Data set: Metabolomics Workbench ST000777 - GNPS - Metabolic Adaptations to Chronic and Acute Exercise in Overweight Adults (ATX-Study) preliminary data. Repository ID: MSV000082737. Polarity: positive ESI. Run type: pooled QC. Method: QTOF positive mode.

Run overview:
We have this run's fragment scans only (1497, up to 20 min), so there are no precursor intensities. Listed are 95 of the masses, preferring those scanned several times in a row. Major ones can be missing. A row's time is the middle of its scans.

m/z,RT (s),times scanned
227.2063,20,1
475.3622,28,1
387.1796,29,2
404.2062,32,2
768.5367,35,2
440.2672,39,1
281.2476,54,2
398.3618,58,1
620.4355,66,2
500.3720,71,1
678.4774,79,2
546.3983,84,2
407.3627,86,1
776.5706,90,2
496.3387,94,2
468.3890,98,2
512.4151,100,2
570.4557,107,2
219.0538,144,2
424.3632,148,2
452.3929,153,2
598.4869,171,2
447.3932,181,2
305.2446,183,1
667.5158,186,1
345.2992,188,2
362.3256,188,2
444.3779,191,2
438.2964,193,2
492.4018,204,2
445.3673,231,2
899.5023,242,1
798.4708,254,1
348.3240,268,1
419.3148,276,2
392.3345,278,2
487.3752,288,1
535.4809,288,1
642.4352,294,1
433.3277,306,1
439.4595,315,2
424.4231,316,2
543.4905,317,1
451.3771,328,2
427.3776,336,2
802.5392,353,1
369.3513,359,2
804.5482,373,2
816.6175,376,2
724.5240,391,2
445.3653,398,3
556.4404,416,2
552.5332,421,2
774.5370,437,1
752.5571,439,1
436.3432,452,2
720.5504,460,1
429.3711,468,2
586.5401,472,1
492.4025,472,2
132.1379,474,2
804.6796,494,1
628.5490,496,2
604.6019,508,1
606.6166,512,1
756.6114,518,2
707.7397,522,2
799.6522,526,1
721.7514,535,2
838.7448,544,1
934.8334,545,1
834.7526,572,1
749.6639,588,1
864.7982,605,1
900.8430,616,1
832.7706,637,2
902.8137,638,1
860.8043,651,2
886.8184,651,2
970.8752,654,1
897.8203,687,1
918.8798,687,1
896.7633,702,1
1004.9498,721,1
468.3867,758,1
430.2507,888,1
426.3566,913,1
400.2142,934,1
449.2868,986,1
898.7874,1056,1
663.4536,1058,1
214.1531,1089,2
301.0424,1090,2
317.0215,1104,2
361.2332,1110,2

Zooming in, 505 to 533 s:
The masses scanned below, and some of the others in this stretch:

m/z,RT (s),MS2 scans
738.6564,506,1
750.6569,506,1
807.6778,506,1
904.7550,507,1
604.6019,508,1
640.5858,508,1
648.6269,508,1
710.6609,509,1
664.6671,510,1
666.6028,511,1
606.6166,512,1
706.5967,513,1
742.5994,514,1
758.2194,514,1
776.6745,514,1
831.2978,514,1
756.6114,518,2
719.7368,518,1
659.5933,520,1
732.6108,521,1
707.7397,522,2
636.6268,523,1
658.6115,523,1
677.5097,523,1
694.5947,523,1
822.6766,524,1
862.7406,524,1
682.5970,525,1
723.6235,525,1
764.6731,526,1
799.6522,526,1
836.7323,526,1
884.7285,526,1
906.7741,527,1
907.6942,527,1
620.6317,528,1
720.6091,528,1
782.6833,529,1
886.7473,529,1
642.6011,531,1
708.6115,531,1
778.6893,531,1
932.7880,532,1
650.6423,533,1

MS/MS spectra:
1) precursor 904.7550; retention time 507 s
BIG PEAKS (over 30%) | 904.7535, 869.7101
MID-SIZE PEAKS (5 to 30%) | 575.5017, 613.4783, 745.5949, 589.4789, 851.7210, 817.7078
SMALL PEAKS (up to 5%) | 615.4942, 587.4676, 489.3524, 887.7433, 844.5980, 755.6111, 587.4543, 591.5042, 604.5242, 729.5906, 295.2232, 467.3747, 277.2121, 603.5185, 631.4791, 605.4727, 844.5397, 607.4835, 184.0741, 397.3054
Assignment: Ion formula C55H102NO8+; adduct and structure open. Likely class: Glycerolipids.
Peak assignments: 467.3747: C28H51O5+ | 489.3524: C37H45+ | 575.5017: C37H67O4+ | 587.4676: C37H63O5+ | 589.4789: C37H65O5+ | 603.5185: C35H71O7+ | 615.4942: C39H67O5+ | 745.5949: C46H81O7+ (loss of C9H21NO) | 851.7210: C51H97NO8+• | 904.7535: C55H102NO8+ (precursor)

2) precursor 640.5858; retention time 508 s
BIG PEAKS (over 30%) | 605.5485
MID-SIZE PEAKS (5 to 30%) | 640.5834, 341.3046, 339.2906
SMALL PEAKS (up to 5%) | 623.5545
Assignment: DG 18:0_18:1, C39H74O5, [M+NH4]+; diacylglycerol by its class-specific fragments.
Peak assignments: 339.2906: C21H39O3+ | 341.3046: C21H41O3+ | 605.5485: C39H73O4+ (loss of H2O + NH3) | 640.5834: C39H78NO5+ (precursor)

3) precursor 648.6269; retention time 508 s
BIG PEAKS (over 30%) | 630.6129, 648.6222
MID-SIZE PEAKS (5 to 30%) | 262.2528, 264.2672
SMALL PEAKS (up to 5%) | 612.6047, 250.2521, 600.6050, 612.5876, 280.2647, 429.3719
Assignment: Best ion formula, uncertain: C42H82NO3+. This scan alone may not settle the call.

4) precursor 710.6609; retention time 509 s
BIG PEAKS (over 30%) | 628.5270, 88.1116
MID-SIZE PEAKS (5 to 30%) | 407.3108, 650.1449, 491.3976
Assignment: Best ion formula, uncertain: C44H88NO5+. This scan alone may not settle the call.

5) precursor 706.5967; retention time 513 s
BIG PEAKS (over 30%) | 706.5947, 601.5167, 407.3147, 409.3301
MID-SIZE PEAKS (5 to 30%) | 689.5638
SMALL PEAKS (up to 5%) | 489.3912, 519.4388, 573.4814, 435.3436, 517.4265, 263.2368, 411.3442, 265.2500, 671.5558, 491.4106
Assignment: triacylglycerol; TG 40:3; C43H76O6; [M+NH4]+. Sum composition; the individual chains are not resolved.
Peak assignments: 263.2368: C18H31O+ | 407.3147: C25H43O4+ | 409.3301: C25H45O4+ | 411.3442: C25H47O4+ | 489.3912: C31H53O4+ | 517.4265: C33H57O4+ (loss of C10H23NO2) | 519.4388: C33H59O4+ (loss of C10H21NO2) | 601.5167: C39H69O4+ (loss of C4H11NO2) | 706.5947: C43H80NO6+ (precursor)

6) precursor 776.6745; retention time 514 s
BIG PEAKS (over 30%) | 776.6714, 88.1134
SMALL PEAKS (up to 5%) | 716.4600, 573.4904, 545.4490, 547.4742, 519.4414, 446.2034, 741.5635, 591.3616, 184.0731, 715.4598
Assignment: Ion formula C48H90NO6+; adduct and structure open. This scan alone may not settle the call.

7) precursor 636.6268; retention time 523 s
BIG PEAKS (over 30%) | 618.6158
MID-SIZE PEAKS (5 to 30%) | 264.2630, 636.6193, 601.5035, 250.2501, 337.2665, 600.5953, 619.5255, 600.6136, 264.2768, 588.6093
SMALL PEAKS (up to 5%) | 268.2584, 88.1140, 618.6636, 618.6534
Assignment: Best ion formula, uncertain: C41H82NO3+. This scan alone may not settle the call.

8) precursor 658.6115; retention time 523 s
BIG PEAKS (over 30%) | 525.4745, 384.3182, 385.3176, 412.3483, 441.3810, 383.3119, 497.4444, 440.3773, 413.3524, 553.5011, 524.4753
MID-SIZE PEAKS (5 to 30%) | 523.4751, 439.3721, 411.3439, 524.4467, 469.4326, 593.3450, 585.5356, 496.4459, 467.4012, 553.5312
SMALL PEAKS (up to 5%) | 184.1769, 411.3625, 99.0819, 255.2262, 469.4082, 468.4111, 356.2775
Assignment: Best ion formula, uncertain: C41H81NNaO3+. This ion alone may not settle the call.

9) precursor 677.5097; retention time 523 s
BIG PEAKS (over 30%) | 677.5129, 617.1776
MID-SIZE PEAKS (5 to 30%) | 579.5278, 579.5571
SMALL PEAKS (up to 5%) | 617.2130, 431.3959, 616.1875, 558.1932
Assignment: Best ion formula, uncertain: C39H74KO6+. This ion alone may not settle the call.

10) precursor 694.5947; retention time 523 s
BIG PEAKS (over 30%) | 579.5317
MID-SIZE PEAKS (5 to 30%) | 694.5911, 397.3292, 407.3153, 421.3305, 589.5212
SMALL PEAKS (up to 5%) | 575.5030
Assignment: Tentative formulas, best first: C42H80NO6+ 0.62. If C42H80NO6+: assigned ions: 579.5317 C37H71O4+, 575.5030 C37H67O4+, 421.3305 C26H45O4+, 407.3153 C25H43O4+, 397.3292 C24H45O4+. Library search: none.

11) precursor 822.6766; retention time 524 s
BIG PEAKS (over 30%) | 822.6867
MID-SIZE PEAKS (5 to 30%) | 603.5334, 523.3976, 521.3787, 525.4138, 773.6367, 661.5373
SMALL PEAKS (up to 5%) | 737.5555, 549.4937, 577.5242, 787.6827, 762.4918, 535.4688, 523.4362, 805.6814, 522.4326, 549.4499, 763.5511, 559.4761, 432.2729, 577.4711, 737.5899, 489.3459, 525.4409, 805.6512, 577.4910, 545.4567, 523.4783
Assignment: Likely formula C49H88O8 ([M+NH4]+, ion C49H92NO8+). Likely class: Glycerolipids. This scan alone may not settle the call.
Peak assignments: 432.2729: C25H38NO5+ | 523.3976: C31H55O6+ | 523.4362: C32H59O5+ | 525.4138: C31H57O6+ | 535.4688: C34H63O4+ | 545.4567: C35H61O4+ | 549.4499: C34H61O5+ | 603.5334: C39H71O4+ | 661.5373: C41H73O6+ (loss of C8H19NO2) | 737.5899: C44H81O8+ (loss of C5H11N) | 805.6512: C49H89O8+ (loss of NH3) | 805.6814: C49H91NO7+• | 822.6867: C49H92NO8+ (precursor)

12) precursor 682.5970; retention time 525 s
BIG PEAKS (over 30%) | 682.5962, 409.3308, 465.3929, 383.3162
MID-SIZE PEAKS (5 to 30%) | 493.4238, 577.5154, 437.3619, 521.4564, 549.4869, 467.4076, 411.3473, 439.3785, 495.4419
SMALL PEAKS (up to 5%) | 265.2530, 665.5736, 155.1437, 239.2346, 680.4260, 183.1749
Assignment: Level 3: TG 38:1 | C41H76O6 | [M+NH4]+.
Peak assignments: 265.2530: C18H33O+ | 383.3162: C23H43O4+ | 409.3308: C25H45O4+ | 411.3473: C25H47O4+ | 437.3619: C27H49O4+ | 439.3785: C27H51O4+ | 465.3929: C29H53O4+ | 467.4076: C29H55O4+ | 493.4238: C31H57O4+ (loss of C10H23NO2) | 495.4419: C31H59O4+ (loss of C10H21NO2) | 521.4564: C33H61O4+ (loss of C8H19NO2) | 549.4869: C35H65O4+ (loss of C6H15NO2) | 577.5154: C37H69O4+ (loss of C4H11NO2) | 665.5736: C41H77O6+ (loss of NH3) | 682.5962: C41H80NO6+ (precursor)

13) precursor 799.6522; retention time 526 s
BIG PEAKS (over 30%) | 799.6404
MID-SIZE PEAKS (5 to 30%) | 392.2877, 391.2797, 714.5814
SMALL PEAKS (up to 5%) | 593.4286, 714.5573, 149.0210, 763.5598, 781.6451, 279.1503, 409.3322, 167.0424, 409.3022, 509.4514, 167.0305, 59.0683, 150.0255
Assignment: Best ion formula, uncertain: C49H87N2O6+. This ion alone may not settle the call.
Peak assignments: 167.0305: C3H7N2O6+ | 279.1503: C18H19N2O+ | 391.2797: C19H39N2O6+ | 409.3322: C25H45O4+ | 714.5573: C43H74N2O6+• | 714.5814: C48H76NO3+ | 781.6451: C49H85N2O5+ (loss of H2O)

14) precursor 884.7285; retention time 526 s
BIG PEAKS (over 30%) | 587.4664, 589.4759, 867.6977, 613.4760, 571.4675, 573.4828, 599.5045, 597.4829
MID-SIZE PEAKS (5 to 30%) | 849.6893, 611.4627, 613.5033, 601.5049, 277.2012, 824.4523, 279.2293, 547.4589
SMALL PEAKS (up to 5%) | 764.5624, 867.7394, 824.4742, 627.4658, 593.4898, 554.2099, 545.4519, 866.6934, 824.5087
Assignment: Best ion formula, uncertain: C55H98NO7+. This scan alone may not settle the call.

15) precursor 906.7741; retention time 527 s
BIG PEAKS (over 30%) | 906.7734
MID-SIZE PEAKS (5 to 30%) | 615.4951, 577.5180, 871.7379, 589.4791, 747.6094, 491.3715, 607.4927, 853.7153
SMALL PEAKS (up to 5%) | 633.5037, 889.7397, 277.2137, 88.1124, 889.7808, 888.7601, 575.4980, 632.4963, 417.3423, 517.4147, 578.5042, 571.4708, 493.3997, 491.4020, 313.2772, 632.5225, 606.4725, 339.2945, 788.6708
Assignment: Ion formula C55H104NO8+; adduct and structure open. Likely class: Glycerolipids.
Peak assignments: 491.3715: C30H51O5+ | 577.5180: C37H69O4+ | 589.4791: C37H65O5+ | 607.4927: C37H67O6+ | 747.6094: C46H83O7+ (loss of C9H21NO) | 871.7379: C55H99O7+ (loss of H2O + NH3) | 888.7601: C55H102NO7+ (loss of H2O) | 906.7734: C55H104NO8+ (precursor)

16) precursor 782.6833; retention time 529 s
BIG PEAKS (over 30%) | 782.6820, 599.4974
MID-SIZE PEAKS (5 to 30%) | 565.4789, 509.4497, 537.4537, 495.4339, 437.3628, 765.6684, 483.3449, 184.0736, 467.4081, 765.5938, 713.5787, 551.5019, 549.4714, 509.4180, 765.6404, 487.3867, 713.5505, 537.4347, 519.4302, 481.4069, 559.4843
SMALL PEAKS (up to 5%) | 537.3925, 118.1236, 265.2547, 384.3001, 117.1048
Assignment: Best ion formula, uncertain: C47H92NO7+. This scan alone may not settle the call.

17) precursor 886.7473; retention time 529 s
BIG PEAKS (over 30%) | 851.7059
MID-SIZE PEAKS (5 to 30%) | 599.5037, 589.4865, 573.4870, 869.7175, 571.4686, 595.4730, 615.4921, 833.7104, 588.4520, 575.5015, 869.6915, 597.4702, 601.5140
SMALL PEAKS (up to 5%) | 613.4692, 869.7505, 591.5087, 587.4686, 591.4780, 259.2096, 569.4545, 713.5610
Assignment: Best ion formula, uncertain: C55H100NO7+. This scan alone may not settle the call.

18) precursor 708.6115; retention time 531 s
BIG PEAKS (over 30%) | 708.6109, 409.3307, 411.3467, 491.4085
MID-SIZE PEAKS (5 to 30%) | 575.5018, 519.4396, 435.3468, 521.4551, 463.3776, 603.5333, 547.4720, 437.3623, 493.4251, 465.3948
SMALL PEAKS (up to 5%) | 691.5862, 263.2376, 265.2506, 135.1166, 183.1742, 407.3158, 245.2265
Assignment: [M+NH4]+ of TG 40:2, C43H78O6 (rule-based lipid annotation).
Peak assignments: 263.2376: C18H31O+ | 409.3307: C25H45O4+ | 411.3467: C25H47O4+ | 435.3468: C27H47O4+ | 437.3623: C27H49O4+ | 463.3776: C29H51O4+ | 465.3948: C29H53O4+ | 491.4085: C31H55O4+ | 493.4251: C31H57O4+ | 519.4396: C33H59O4+ (loss of C10H23NO2) | 521.4551: C33H61O4+ (loss of C10H21NO2) | 547.4720: C35H63O4+ (loss of C8H19NO2) | 575.5018: C37H67O4+ (loss of C6H15NO2) | 603.5333: C39H71O4+ (loss of C4H11NO2) | 691.5862: C43H79O6+ (loss of NH3) | 708.6109: C43H82NO6+ (precursor)

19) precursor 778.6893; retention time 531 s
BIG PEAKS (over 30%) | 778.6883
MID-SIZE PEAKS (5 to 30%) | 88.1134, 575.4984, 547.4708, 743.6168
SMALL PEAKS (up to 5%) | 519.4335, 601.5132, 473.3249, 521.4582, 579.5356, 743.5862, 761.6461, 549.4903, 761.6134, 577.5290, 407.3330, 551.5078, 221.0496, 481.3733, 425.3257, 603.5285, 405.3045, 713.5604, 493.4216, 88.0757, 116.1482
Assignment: Ion formula C48H92NO6+; adduct and structure open. This scan alone may not settle the call.

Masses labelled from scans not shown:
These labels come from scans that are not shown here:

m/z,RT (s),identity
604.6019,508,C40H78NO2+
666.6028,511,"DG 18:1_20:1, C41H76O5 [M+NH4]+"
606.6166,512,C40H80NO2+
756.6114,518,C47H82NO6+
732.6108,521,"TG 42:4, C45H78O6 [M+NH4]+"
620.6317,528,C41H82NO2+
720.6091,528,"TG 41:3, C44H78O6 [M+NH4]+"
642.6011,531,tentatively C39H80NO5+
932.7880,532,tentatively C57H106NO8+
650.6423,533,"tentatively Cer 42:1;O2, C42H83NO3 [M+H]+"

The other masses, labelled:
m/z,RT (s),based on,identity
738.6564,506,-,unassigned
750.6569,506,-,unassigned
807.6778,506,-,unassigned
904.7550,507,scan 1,C55H102NO8+
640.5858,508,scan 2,"DG 18:0_18:1, C39H74O5 [M+NH4]+"
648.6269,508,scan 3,tentatively C42H82NO3+
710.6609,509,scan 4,tentatively C44H88NO5+
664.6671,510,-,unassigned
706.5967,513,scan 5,"TG 40:3, C43H76O6 [M+NH4]+"
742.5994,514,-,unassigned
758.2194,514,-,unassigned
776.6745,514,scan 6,probably C48H90NO6+
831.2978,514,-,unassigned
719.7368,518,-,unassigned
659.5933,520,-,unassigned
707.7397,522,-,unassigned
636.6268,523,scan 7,tentatively C41H82NO3+
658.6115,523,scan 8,tentatively C41H81NNaO3+
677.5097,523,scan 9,tentatively C39H74KO6+
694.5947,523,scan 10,unassigned
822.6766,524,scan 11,probably C49H88O8 [M+NH4]+
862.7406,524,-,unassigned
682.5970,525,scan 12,"TG 38:1, C41H76O6 [M+NH4]+"
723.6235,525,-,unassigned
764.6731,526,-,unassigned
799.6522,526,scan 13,tentatively C49H87N2O6+
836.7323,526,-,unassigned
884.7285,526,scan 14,tentatively C55H98NO7+
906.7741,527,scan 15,C55H104NO8+
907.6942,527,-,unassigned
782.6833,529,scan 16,tentatively C47H92NO7+
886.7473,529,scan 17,tentatively C55H100NO7+
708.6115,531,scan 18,"TG 40:2, C43H78O6 [M+NH4]+"
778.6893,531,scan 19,probably C48H92NO6+